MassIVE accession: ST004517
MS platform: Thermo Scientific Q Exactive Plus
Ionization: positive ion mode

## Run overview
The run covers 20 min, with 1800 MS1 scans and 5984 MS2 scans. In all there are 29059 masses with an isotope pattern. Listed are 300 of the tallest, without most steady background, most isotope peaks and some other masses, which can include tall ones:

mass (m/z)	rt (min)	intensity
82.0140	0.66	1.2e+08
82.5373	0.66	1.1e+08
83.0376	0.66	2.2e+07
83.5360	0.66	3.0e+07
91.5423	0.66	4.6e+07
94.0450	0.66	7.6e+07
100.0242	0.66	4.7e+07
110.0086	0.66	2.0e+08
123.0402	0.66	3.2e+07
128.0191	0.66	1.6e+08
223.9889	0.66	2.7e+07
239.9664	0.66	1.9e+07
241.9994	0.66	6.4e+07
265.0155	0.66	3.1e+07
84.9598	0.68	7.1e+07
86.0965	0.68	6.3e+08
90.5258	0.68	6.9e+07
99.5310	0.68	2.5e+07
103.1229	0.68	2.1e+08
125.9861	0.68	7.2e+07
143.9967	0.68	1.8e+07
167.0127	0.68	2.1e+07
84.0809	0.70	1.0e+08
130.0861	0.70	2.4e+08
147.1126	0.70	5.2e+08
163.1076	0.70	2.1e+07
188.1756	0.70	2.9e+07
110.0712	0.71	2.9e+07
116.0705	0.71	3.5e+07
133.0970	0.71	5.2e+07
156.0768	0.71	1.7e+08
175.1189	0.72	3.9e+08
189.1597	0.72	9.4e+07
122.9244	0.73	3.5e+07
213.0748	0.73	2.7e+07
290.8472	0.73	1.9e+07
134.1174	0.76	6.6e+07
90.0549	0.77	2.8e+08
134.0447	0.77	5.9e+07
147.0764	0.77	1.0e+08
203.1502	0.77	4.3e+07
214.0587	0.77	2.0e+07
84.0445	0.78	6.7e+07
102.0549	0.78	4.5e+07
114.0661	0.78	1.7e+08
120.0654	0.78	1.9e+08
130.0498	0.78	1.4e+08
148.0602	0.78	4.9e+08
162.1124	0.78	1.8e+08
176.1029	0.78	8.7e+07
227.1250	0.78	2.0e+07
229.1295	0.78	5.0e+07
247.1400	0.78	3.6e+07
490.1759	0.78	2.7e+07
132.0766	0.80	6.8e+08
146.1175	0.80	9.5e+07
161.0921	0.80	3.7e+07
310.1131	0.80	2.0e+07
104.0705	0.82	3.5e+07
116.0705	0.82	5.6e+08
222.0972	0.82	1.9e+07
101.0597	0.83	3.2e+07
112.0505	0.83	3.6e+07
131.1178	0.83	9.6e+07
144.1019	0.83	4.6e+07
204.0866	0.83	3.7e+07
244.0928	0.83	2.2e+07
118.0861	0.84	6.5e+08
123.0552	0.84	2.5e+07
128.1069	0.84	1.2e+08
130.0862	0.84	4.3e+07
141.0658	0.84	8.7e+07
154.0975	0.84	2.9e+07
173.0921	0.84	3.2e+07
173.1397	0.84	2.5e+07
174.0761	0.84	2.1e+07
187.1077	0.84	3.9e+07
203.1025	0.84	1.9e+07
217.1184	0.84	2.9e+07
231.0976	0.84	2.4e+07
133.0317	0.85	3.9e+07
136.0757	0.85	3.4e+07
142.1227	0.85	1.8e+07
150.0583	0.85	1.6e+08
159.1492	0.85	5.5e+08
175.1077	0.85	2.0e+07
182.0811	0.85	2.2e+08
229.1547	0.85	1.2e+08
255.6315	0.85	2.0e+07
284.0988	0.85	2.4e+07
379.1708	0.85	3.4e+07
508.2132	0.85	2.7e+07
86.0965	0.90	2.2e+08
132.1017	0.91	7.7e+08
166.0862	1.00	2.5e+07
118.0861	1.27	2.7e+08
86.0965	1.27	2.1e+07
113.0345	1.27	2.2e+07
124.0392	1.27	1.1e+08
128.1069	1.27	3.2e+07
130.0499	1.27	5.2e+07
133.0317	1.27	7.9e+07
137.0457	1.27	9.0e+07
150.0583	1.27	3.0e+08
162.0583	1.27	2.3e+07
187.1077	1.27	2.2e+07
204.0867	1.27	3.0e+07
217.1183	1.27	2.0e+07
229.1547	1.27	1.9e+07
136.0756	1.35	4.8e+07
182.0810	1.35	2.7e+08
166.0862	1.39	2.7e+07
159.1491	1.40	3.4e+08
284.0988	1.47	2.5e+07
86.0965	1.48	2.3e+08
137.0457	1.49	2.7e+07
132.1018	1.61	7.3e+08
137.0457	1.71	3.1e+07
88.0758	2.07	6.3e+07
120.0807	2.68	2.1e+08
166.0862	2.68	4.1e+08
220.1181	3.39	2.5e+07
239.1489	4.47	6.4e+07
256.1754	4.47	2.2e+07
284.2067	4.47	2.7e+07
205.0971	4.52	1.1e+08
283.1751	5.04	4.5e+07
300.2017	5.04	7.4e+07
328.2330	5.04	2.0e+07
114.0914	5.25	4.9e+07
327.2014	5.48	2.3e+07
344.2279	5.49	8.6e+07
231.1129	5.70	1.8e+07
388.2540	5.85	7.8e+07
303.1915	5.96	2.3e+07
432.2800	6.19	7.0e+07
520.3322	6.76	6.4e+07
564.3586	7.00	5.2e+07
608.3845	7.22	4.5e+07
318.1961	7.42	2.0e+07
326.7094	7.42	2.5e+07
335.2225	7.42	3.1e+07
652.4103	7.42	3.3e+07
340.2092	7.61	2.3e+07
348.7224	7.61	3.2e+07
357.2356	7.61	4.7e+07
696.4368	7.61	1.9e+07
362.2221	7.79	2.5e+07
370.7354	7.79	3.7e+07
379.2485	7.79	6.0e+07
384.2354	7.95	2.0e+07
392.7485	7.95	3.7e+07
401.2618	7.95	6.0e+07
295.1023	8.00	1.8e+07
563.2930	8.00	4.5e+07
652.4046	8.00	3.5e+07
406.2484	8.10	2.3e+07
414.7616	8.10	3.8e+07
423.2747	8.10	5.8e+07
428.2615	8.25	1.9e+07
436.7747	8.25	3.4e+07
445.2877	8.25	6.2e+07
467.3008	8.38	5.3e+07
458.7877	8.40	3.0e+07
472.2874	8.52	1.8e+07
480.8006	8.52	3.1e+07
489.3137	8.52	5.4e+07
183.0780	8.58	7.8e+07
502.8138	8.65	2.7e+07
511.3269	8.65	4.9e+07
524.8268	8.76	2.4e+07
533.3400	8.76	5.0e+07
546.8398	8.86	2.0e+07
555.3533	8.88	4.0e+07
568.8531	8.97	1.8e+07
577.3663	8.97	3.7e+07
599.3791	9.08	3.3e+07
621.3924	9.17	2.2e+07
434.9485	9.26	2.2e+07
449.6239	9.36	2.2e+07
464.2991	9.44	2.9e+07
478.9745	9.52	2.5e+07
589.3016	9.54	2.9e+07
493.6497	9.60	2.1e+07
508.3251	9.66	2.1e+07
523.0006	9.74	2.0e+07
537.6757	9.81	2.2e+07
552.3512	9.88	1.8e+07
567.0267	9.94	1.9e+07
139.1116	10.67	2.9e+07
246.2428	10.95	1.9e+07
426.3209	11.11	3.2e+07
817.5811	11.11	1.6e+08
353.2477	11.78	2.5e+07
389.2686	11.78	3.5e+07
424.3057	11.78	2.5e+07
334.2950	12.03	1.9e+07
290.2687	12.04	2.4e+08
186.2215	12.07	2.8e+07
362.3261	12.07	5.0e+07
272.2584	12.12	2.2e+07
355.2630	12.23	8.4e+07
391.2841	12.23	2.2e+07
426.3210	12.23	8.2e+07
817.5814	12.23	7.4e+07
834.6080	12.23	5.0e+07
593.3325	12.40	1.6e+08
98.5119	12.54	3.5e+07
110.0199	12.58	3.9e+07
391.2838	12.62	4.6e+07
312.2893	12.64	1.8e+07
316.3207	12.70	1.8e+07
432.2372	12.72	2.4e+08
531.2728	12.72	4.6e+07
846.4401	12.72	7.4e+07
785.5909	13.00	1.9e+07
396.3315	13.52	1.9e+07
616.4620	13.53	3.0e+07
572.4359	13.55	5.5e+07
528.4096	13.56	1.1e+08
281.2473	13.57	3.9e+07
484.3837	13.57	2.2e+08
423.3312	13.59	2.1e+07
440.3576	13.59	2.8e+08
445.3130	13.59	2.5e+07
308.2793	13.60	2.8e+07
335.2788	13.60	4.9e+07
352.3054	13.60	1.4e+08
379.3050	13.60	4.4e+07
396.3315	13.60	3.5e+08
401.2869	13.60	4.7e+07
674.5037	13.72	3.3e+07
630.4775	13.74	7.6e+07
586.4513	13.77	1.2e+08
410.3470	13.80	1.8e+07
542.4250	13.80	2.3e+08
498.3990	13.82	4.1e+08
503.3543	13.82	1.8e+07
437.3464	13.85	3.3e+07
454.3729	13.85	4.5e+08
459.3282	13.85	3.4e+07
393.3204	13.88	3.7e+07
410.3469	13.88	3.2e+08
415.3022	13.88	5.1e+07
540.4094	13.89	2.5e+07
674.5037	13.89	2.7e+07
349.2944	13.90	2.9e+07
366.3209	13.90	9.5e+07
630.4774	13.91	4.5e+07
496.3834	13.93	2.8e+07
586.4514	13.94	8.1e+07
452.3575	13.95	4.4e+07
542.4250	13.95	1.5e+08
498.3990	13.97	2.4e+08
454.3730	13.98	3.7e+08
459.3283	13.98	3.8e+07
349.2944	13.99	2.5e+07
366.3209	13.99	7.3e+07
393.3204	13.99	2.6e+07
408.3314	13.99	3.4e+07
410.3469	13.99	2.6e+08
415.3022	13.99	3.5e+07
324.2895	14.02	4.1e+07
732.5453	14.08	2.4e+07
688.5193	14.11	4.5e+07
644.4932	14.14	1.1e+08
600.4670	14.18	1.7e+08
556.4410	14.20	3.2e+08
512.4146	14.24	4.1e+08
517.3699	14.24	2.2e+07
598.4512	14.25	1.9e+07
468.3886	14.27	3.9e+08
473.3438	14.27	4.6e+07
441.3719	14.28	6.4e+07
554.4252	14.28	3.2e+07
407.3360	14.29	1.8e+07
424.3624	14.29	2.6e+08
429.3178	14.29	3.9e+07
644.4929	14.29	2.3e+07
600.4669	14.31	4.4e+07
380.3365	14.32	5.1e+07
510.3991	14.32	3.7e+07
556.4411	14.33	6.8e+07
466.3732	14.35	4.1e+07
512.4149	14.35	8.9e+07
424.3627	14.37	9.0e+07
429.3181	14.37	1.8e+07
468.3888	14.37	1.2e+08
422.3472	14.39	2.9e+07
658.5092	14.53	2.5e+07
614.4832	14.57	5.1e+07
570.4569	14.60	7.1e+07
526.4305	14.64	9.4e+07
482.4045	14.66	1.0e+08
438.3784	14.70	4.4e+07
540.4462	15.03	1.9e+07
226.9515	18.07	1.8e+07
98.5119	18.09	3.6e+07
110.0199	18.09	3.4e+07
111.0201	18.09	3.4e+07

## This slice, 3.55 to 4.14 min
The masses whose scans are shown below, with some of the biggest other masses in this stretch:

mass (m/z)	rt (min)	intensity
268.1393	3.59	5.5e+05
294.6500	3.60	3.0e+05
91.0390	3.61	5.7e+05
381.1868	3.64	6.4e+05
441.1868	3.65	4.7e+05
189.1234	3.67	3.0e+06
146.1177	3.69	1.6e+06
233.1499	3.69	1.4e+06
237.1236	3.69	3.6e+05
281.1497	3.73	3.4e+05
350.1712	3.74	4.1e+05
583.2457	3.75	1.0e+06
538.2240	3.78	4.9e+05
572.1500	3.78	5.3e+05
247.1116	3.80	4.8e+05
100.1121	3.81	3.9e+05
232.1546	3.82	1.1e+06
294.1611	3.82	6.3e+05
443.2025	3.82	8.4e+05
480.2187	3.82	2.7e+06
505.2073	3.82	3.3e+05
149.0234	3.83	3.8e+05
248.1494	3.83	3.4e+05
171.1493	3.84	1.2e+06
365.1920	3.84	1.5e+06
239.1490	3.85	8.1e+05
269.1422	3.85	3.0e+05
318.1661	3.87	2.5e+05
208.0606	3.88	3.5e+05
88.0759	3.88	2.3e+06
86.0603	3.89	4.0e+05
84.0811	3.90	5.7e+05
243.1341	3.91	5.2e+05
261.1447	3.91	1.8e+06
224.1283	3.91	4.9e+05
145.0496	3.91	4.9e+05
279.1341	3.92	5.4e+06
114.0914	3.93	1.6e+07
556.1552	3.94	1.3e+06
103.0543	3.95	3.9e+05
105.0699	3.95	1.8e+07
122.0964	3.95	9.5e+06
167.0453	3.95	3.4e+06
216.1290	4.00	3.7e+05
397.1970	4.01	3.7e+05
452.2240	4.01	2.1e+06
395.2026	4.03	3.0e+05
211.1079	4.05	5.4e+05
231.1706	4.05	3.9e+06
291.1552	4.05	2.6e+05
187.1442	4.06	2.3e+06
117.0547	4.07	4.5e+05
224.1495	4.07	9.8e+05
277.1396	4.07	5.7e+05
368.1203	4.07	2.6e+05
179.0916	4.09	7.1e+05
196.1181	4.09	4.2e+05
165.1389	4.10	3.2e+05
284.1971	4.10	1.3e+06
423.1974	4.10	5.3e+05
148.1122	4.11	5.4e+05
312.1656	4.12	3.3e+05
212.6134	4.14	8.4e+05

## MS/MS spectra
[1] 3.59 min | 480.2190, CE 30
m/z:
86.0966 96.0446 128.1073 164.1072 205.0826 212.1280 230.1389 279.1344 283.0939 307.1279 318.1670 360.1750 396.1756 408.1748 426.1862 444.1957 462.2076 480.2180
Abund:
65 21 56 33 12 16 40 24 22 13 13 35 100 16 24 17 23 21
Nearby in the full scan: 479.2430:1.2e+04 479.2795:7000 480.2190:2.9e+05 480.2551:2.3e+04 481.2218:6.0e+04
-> Ion C19H34N3O11+, likely [M+H]+ of C19H33N3O11; structure open. Estimated probability 0.94. Likely class: Carboxylic acids and derivatives.
Assigned peaks: 480.2180 precursor; 462.2076 C19H32N3O10+ (loss of H2O); 444.1957 C19H30N3O9+ (loss of 2 H2O); 426.1862 C19H28N3O8+ (loss of 3 H2O); 408.1748 C19H26N3O7+; 396.1756 C18H26N3O7+; 360.1750 C15H26N3O7+; 318.1670 C13H24N3O6+; 230.1389 C11H20NO4+; 212.1280 C11H18NO3+; 205.0826 C7H13N2O5+; 164.1072 C10H14NO+; 128.1073 C7H14NO+; 96.0446 C5H6NO+; 86.0966 C5H12N+

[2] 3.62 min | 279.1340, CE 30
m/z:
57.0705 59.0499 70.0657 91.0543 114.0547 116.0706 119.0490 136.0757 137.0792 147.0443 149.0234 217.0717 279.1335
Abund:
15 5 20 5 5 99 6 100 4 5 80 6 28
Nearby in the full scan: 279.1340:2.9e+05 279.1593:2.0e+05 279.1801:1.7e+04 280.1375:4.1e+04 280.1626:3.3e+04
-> tyrosyl-proline, C14H18N2O4, [M+H]+, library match (level 2). SMILES NC(Cc1ccc(O)cc1)C(=O)N1CCCC1C(=O)O Isomers are not excluded. Compound class: Organic acids and derivatives > Carboxylic acids and derivatives.
Assigned peaks: 279.1335 precursor; 149.0234 C8H5O3+; 147.0443 C9H7O2+; 136.0757 C8H10NO+ tyrosine immonium; 119.0490 C8H7O+; 116.0706 C5H10NO2+ (piece *N1CCCC1C(=O)O); 114.0547 C5H8NO2+ (piece *N1CCCC1C(=O)O); 91.0543 C7H7+ benzyl/tropylium; 70.0657 C4H8N+ pyrrolinium (proline/pyrrolidine immonium)

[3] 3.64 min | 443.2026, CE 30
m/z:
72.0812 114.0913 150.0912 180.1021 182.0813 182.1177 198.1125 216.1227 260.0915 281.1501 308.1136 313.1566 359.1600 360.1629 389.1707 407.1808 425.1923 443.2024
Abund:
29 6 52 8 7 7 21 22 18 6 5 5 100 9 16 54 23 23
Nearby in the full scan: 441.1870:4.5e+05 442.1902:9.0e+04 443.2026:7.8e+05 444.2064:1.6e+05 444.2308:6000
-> Ion C20H31N2O9+, likely [M+H]+ of C20H30N2O9; structure open. Estimated probability 0.83. Likely class: Carboxylic acids and derivatives.
Assigned peaks: 443.2024 precursor; 425.1923 C20H29N2O8+ (loss of H2O); 407.1808 C20H27N2O7+ (loss of 2 H2O); 389.1707 C20H25N2O6+ (loss of 3 H2O); 359.1600 C19H23N2O5+; 308.1136 C15H18NO6+; 281.1501 C14H21N2O4+; 216.1227 C10H18NO4+; 198.1125 C10H16NO3+; 182.1177 C10H16NO2+; 182.0813 C9H12NO3+; 180.1021 C10H14NO2+; 150.0912 C9H12NO+; 114.0913 C6H12NO+; 72.0812 C4H10N+
Ranked candidates for C20H30N2O9 [M+H]+: CC(C)C(NCC1(O)OCC(O)C(O)C1O)C(=O)NC(Cc1ccc(O)cc1)C(=O)O: 0.10; CC(C)C(NCC(=O)C(O)C(O)C(O)CO)C(=O)NC(Cc1ccc(O)cc1)C(=O)O (in silico): 0.06; other: 0.84

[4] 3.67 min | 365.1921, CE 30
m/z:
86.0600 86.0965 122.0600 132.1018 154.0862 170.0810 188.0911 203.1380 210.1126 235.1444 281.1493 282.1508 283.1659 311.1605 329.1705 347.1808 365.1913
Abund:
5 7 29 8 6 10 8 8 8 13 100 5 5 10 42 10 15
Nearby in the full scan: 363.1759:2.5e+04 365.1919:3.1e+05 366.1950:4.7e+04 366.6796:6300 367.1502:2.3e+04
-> Ion C15H29N2O8+, likely [M+H]+ of C15H28N2O8; structure open. Estimated probability 0.97. Likely class: Carboxylic acids and derivatives.
Assigned peaks: 365.1913 precursor; 347.1808 C15H27N2O7+ (loss of H2O); 329.1705 C15H25N2O6+ (loss of 2 H2O); 311.1605 C15H23N2O5+ (loss of 3 H2O); 283.1659 C14H23N2O4+; 281.1493 C14H21N2O4+; 235.1444 C13H19N2O2+; 188.0911 C8H14NO4+; 170.0810 C8H12NO3+; 154.0862 C8H12NO2+; 132.1018 C6H14NO2+; 122.0600 C7H8NO+; 86.0965 C5H12N+; 86.0600 C4H8NO+

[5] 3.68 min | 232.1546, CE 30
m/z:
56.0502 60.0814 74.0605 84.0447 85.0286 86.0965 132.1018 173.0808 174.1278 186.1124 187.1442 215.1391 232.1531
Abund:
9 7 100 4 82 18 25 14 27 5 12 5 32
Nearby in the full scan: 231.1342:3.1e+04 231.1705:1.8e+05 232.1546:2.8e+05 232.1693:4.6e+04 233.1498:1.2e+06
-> Level 3: CAR 4:0 | C11H21NO4 | [M+H]+. The spectrum gives chain length, not branching or attachment site.
Assigned peaks: 232.1531 precursor; 186.1124 C9H16NO3+ (loss of C2H6O); 173.0808 C8H13O4+ (loss of C3H9N); 132.1018 C6H14NO2+; 86.0965 C5H12N+; 85.0286 C4H5O2+; 84.0447 C4H6NO+; 74.0605 C3H8NO+; 60.0814 C3H10N+; 56.0502 C3H6N+

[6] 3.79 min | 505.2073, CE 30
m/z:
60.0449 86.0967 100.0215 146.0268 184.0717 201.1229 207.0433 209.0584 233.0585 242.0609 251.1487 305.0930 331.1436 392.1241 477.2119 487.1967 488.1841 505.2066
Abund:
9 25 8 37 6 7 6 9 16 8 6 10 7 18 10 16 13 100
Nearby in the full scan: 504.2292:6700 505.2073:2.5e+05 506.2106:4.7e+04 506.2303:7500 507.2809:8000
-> Losses from the precursor: H2O to 487.1967, CO to 477.2119. Fragments with one fitting formula: 86.0967 C5H12N+, 60.0449 C2H6NO+. Ranked ion formulas (unconfirmed): C25H31F2N4O3S+, score 0.26.

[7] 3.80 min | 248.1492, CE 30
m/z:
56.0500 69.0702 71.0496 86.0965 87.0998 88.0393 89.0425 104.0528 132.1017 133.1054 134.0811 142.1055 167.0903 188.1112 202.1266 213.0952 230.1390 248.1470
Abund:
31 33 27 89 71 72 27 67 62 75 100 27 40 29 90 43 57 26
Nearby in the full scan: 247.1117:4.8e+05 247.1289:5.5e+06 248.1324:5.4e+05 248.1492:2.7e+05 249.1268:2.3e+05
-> Ion C11H22NO5+, likely [M+H]+ of C11H21NO5; structure open. Estimated probability 0.91. Likely class: Carboxylic acids and derivatives.
Assigned peaks: 248.1470 precursor; 230.1390 C11H20NO4+ (loss of H2O); 134.0811 C5H12NO3+; 132.1017 C6H14NO2+; 88.0393 C3H6NO2+; 86.0965 C5H12N+; 71.0496 C4H7O+; 69.0702 C5H9+; 56.0500 C3H6N+

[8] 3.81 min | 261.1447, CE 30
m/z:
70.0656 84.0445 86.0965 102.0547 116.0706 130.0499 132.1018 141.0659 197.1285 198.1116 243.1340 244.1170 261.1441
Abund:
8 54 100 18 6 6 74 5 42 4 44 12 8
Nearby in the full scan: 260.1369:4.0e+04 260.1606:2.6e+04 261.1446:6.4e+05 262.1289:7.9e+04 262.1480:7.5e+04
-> Ion C11H21N2O5+, likely [M+H]+ of C11H20N2O5; structure open. Estimated probability 0.96. Likely class: Carboxylic acids and derivatives.
Assigned peaks: 261.1441 precursor; 244.1170 C11H18NO5+ (loss of NH3); 243.1340 C11H19N2O4+ (loss of H2O); 198.1116 C10H16NO3+ (loss of CH5NO2); 197.1285 C10H17N2O2+ (loss of CH2O2 + H2O); 141.0659 C6H9N2O2+; 132.1018 C6H14NO2+; 130.0499 C5H8NO3+; 116.0706 C5H10NO2+; 102.0547 C4H8NO2+; 86.0965 C5H12N+; 84.0445 C4H6NO+; 70.0656 C4H8N+
Ranked candidates for C11H20N2O5 [M+H]+: glutamylisoleucine, CCC(C)C(NC(=O)C(N)CCC(=O)O)C(=O)O: 0.43; Glu-Leu, CC(C)CC(NC(=O)C(N)CCC(=O)O)C(=O)O: 0.03; gamma-Glu-Ile, CCC(C)C(NC(=O)CCC(N)C(=O)O)C(=O)O: 0.03; other: 0.51

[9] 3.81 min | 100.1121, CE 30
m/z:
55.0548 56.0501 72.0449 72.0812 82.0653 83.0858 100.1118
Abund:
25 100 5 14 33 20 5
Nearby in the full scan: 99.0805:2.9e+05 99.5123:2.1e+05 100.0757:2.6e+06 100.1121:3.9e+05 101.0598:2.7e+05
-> Ion C6H14N+, likely [M+H]+ of C6H13N; structure open. Estimated probability 0.98.
Assigned peaks: 100.1118 precursor; 83.0858 C6H11+ (loss of NH3); 72.0812 C4H10N+ (loss of C2H4); 56.0501 C3H6N+ (loss of C3H8); 55.0548 C4H7+ (loss of C2H7N)
Ranked candidates for C6H13N [M+H]+: Cyclohexylamine, NC1CCCCC1: 0.44; other: 0.56

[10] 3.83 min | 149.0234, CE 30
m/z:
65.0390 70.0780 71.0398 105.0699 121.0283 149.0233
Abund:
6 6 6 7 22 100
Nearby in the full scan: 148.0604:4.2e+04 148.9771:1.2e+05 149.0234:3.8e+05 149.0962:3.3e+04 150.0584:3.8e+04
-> Composition C8H5O3+; not identified further. Estimated probability 1.00.
Assigned peaks: 149.0233 precursor; 121.0283 C7H5O2+ (loss of CO); 65.0390 C5H5+ (loss of C3O3)

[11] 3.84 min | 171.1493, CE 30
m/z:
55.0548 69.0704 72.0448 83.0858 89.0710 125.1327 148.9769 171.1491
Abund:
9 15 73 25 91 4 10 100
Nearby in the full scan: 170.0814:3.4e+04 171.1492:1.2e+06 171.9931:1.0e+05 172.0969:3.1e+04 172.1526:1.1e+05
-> Ion C9H19N2O+, likely [M+H]+ of C9H18N2O; structure open. Estimated probability 0.89.
Assigned peaks: 171.1491 precursor; 89.0710 C3H9N2O+ (loss of C6H10); 83.0858 C6H11+ (loss of C3H8N2O); 72.0448 C3H6NO+ (loss of C6H13N); 69.0704 C5H9+; 55.0548 C4H7+
Ranked candidates for C9H18N2O [M+H]+: 3-Cyclohexyl-1,1-dimethylurea, CN(C)C(=O)NC1CCCCC1: 0.28; other: 0.72

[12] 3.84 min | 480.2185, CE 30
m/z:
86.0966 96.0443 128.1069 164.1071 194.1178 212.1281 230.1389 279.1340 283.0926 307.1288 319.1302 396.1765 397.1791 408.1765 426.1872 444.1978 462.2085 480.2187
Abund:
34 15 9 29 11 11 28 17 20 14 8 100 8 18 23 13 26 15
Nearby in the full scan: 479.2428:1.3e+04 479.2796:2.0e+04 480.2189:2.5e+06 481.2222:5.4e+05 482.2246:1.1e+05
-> Ion C19H34N3O11+, likely [M+H]+ of C19H33N3O11; structure open. Estimated probability 0.91.
Assigned peaks: 480.2187 precursor; 462.2085 C19H32N3O10+ (loss of H2O); 444.1978 C19H30N3O9+ (loss of 2 H2O); 426.1872 C19H28N3O8+ (loss of 3 H2O); 408.1765 C19H26N3O7+; 396.1765 C18H26N3O7+; 319.1302 C16H19N2O5+; 230.1389 C11H20NO4+; 212.1281 C11H18NO3+; 194.1178 C11H16NO2+; 164.1071 C10H14NO+; 128.1069 C7H14NO+; 96.0443 C5H6NO+; 86.0966 C5H12N+

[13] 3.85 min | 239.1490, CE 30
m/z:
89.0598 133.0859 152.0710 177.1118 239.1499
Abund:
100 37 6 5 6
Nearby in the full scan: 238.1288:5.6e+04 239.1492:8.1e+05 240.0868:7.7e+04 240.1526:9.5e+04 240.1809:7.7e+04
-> Composition C10H23O6+; not identified further. May be an in-source fragment. Estimated probability 1.00.
Assigned peaks: 239.1499 precursor; 177.1118 C8H17O4+ (loss of C2H6O2); 89.0598 C4H9O2+

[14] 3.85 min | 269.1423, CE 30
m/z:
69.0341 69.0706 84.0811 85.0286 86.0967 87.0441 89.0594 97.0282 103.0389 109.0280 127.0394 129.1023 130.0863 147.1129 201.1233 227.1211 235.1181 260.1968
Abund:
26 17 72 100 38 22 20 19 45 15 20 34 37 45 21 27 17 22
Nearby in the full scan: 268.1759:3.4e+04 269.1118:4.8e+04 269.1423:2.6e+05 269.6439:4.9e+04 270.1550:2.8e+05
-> Fragments with one fitting formula: 129.1023 C6H13N2O+, 89.0594 C4H9O2+, 86.0967 C5H12N+, 84.0811 C5H10N+, 69.0341 C4H5O+.

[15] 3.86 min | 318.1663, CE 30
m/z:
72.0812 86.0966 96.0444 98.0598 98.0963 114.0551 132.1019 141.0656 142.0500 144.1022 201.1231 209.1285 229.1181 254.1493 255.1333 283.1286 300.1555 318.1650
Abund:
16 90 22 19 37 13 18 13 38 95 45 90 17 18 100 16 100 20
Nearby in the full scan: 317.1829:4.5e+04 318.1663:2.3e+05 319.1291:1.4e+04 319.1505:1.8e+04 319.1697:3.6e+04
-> This mass peaks at the same time as that of scan 1, whose fragments include this mass, so it may be a piece broken off in the ion source. From this scan alone: Ion C13H24N3O6+, likely [M+H]+ of C13H23N3O6; structure open. Estimated probability 0.99. Likely class: Carboxylic acids and derivatives.
Assigned peaks: 318.1650 precursor; 300.1555 C13H22N3O5+ (loss of H2O); 283.1286 C13H19N2O5+ (loss of H2O + NH3); 255.1333 C12H19N2O4+ (loss of CH5NO2); 254.1493 C12H20N3O3+ (loss of CH2O2 + H2O); 229.1181 C10H17N2O4+ (loss of C3H7NO2); 209.1285 C11H17N2O2+; 201.1231 C9H17N2O3+; 144.1022 C7H14NO2+; 142.0500 C6H8NO3+; 141.0656 C6H9N2O2+; 132.1019 C6H14NO2+; 114.0551 C5H8NO2+; 98.0963 C6H12N+; 98.0598 C5H8NO+; 96.0444 C5H6NO+; 86.0966 C5H12N+; 72.0812 C4H10N+

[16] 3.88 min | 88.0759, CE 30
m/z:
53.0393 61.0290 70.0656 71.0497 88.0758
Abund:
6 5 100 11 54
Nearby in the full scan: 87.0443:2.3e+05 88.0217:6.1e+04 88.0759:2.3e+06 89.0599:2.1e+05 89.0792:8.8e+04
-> Ion C4H10NO+, likely [M+H]+ of C4H9NO; structure open. Estimated probability 0.95.
Assigned peaks: 88.0758 precursor; 71.0497 C4H7O+ (loss of NH3); 70.0656 C4H8N+ (loss of H2O); 53.0393 C4H5+ (loss of H2O + NH3)
Ranked candidates for C4H9NO [M+H]+: 3-iminobutan-2-ol, CC(=N)C(C)O: 0.13; 4-iminobutan-2-ol, CC(O)CC=N: 0.08; 4-iminobutan-1-ol, N=CCCCO: 0.05; other: 0.74

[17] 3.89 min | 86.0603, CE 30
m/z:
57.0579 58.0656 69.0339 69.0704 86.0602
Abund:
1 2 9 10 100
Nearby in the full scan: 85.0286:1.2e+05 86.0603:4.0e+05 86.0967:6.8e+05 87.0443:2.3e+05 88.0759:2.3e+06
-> Ion C4H8NO+, likely [M+H]+ of C4H7NO; structure open. Estimated probability 0.94. The spectrum may be mixed.
Assigned peaks: 86.0602 precursor; 69.0339 C4H5O+ (loss of NH3); 58.0656 C3H8N+ (loss of CO)
Ranked candidates: 2-Pyrrolidinone, OC1=NCCC1 as [M+H]+: 0.12; gamma-Aminobutyric acid, NCCCC(=O)O as [M+H-H2O]+: 0.04; other: 0.84

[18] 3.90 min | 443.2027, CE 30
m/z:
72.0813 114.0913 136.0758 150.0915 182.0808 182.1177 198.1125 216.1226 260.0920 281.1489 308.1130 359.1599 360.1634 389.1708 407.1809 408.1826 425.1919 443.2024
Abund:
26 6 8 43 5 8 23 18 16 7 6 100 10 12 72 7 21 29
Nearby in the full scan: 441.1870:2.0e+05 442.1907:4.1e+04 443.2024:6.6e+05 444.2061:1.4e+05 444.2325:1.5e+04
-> Ion C20H31N2O9+, likely [M+H]+ of C20H30N2O9; structure open. Estimated probability 0.83.
Assigned peaks: 443.2024 precursor; 425.1919 C20H29N2O8+ (loss of H2O); 407.1809 C20H27N2O7+ (loss of 2 H2O); 389.1708 C20H25N2O6+ (loss of 3 H2O); 359.1599 C19H23N2O5+; 308.1130 C15H18NO6+; 281.1489 C14H21N2O4+; 216.1226 C10H18NO4+; 198.1125 C10H16NO3+; 182.1177 C10H16NO2+; 182.0808 C9H12NO3+; 150.0915 C9H12NO+; 136.0758 C8H10NO+; 114.0913 C6H12NO+; 72.0813 C4H10N+
Ranked candidates for C20H30N2O9 [M+H]+: CC(C)C(NCC1(O)OCC(O)C(O)C1O)C(=O)NC(Cc1ccc(O)cc1)C(=O)O: 0.10; CC(C)C(NCC(=O)C(O)C(O)C(O)CO)C(=O)NC(Cc1ccc(O)cc1)C(=O)O (in silico): 0.06; other: 0.84

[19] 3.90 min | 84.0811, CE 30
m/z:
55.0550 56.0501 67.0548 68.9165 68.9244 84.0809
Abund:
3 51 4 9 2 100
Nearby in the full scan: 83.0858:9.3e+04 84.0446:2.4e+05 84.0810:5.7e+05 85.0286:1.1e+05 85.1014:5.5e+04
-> Composition C5H10N+; not identified further. Estimated probability 1.00.
Assigned peaks: 84.0809 precursor; 67.0548 C5H7+ (loss of NH3); 56.0501 C3H6N+ (loss of C2H4); 55.0550 C4H7+ (loss of CH3N)
Ranked candidates: Prolinol, OCC1CCCN1 as [M+H-H2O]+: 0.10; piperidin-3-ol, OC1CCCNC1 as [M+H-H2O]+: 0.10; Tetrahydropyridine, C1=CNCCC1 as [M+H]+: 0.05; other: 0.75

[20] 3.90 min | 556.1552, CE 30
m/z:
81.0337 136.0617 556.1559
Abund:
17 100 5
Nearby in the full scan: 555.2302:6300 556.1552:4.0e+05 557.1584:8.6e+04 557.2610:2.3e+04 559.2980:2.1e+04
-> Composition C20H27N7O10P+; not identified further. Estimated probability 0.97.
Assigned peaks: 556.1559 precursor; 136.0617 C5H6N5+; 81.0337 C5H5O+

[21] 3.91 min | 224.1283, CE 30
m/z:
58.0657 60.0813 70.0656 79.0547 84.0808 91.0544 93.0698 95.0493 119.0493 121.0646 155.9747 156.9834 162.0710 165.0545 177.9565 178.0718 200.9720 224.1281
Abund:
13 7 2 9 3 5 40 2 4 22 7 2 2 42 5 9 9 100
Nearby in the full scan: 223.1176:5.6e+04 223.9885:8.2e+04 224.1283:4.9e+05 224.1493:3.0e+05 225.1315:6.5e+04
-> Composition C12H18NO3+; not identified further. Estimated probability 1.00.
Assigned peaks: 224.1281 precursor; 165.0545 C9H9O3+ (loss of C3H9N); 121.0646 C8H9O+; 119.0493 C8H7O+; 95.0493 C6H7O+; 93.0698 C7H9+; 91.0544 C7H7+; 84.0808 C5H10N+; 79.0547 C6H7+; 70.0656 C4H8N+; 60.0813 C3H10N+; 58.0657 C3H8N+

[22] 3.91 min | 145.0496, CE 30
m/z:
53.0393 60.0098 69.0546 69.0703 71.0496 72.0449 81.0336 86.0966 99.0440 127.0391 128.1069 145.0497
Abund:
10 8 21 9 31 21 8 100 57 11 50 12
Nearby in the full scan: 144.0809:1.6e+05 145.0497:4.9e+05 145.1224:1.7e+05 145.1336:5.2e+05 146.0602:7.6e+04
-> Losses from the precursor: CH2O2 to 99.0440, C2H2O3 to 71.0496. Fragments with one fitting formula: 127.0391 C6H7O3+, 99.0440 C5H7O2+, 81.0336 C5H5O+, 72.0449 C3H6NO+, 71.0496 C4H7O+, 69.0703 C5H9+, 53.0393 C4H5+. The spectrum may be mixed.

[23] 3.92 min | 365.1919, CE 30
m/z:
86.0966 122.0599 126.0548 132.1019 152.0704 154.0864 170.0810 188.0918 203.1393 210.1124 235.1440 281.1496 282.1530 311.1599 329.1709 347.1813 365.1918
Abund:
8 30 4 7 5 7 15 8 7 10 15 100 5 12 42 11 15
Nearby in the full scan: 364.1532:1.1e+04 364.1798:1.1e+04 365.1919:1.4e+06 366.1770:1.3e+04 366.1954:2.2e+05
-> Ion C15H29N2O8+, likely [M+H]+ of C15H28N2O8; structure open. Estimated probability 0.97.
Assigned peaks: 365.1918 precursor; 347.1813 C15H27N2O7+ (loss of H2O); 329.1709 C15H25N2O6+ (loss of 2 H2O); 311.1599 C15H23N2O5+ (loss of 3 H2O); 281.1496 C14H21N2O4+; 235.1440 C13H19N2O2+; 203.1393 C9H19N2O3+; 188.0918 C8H14NO4+; 170.0810 C8H12NO3+; 154.0864 C8H12NO2+; 152.0704 C8H10NO2+; 132.1019 C6H14NO2+; 126.0548 C6H8NO2+; 122.0599 C7H8NO+; 86.0966 C5H12N+

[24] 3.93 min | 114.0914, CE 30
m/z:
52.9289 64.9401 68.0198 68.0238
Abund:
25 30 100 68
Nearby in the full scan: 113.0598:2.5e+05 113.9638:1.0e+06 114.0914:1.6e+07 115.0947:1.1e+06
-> Tentative composition C6H12NO+. Some main peaks are unassigned, so the spectrum may be mixed.

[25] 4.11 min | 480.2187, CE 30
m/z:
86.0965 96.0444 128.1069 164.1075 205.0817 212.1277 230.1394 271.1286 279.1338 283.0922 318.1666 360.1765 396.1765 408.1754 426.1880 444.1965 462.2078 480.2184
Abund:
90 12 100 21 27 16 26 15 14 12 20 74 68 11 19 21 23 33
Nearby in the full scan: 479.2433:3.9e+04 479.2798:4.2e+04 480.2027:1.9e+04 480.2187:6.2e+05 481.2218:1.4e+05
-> Ion C19H34N3O11+, likely [M+H]+ of C19H33N3O11; structure open. Estimated probability 0.92.
Assigned peaks: 480.2184 precursor; 462.2078 C19H32N3O10+ (loss of H2O); 444.1965 C19H30N3O9+ (loss of 2 H2O); 426.1880 C19H28N3O8+ (loss of 3 H2O); 408.1754 C19H26N3O7+; 396.1765 C18H26N3O7+; 360.1765 C15H26N3O7+; 318.1666 C13H24N3O6+; 271.1286 C12H19N2O5+; 230.1394 C11H20NO4+; 212.1277 C11H18NO3+; 205.0817 C7H13N2O5+; 164.1075 C10H14NO+; 128.1069 C7H14NO+; 96.0444 C5H6NO+; 86.0965 C5H12N+

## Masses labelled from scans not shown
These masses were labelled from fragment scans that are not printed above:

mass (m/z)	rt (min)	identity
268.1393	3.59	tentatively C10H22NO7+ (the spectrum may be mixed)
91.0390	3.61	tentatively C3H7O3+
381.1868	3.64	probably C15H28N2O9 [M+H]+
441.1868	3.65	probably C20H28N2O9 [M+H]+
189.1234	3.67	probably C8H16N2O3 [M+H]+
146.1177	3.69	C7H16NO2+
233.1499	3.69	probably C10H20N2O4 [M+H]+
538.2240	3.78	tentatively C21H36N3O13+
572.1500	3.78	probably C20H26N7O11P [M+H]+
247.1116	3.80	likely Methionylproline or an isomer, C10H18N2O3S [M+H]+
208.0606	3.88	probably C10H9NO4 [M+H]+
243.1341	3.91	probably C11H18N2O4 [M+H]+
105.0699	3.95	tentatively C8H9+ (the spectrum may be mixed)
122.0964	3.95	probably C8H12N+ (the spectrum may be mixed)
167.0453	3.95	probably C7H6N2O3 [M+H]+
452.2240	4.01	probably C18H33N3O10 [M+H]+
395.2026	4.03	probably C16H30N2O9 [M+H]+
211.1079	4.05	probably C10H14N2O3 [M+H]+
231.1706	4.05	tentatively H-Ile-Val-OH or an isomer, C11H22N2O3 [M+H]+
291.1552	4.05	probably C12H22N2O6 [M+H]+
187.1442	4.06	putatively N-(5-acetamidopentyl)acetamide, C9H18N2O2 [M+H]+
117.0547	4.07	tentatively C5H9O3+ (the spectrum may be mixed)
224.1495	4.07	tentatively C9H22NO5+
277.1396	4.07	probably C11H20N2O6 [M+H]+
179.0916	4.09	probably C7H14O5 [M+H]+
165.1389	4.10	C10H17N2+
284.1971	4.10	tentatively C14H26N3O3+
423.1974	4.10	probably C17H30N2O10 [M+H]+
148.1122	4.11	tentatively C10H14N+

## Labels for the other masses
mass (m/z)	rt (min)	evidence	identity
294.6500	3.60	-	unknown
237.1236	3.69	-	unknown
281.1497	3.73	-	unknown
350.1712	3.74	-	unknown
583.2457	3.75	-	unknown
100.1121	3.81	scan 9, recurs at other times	probably C6H13N [M+H]+ (perhaps background, or a peak's tail)
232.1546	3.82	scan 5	CAR 4:0, C11H21NO4 [M+H]+
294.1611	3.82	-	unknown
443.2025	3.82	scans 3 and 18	probably C20H30N2O9 [M+H]+
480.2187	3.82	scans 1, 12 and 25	probably C19H33N3O11 [M+H]+
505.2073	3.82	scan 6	unknown
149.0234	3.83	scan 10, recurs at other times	C8H5O3+ (perhaps background, or a peak's tail)
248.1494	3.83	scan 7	probably C11H21NO5 [M+H]+
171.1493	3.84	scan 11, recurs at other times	probably C9H18N2O [M+H]+ (perhaps background, or a peak's tail)
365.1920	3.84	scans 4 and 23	probably C15H28N2O8 [M+H]+
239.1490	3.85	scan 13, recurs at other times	C10H23O6+ (perhaps background, or a peak's tail)
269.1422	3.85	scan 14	unknown
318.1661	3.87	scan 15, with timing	C13H24N3O6+, probably an in-source fragment of the molecule that gives 480.2187 (C19H33N3O11)
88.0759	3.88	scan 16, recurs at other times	probably C4H9NO [M+H]+ (perhaps background, or a peak's tail)
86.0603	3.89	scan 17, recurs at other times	probably C4H7NO [M+H]+ (the spectrum may be mixed) (perhaps background, or a peak's tail)
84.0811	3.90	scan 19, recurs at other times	C5H10N+ (perhaps background, or a peak's tail)
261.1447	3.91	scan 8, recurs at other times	probably C11H20N2O5 [M+H]+ (perhaps background, or a peak's tail)
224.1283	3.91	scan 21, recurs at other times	C12H18NO3+ (perhaps background, or a peak's tail)
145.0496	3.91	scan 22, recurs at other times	unknown (perhaps background, or a peak's tail)
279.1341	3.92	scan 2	putatively tyrosyl-proline, C14H18N2O4 [M+H]+
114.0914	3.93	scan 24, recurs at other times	tentatively C6H12NO+ (the spectrum may be mixed) (perhaps background, or a peak's tail)
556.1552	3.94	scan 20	C20H27N7O10P+
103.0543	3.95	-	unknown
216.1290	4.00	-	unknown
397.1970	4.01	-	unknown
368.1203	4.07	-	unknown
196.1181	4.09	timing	probably [M+NH4]+ of the molecule that gives 179.0916 (C7H14O5)
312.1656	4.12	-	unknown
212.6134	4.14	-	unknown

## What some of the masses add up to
- At 3.82 min, 2 masses probably come from one molecule, C19H33N3O11: 480.2187 [M+H]+ and 318.1661 fragment.
- At 4.09 min, 2 masses probably come from one molecule, C7H14O5: 179.0916 [M+H]+ and 196.1181 [M+NH4]+.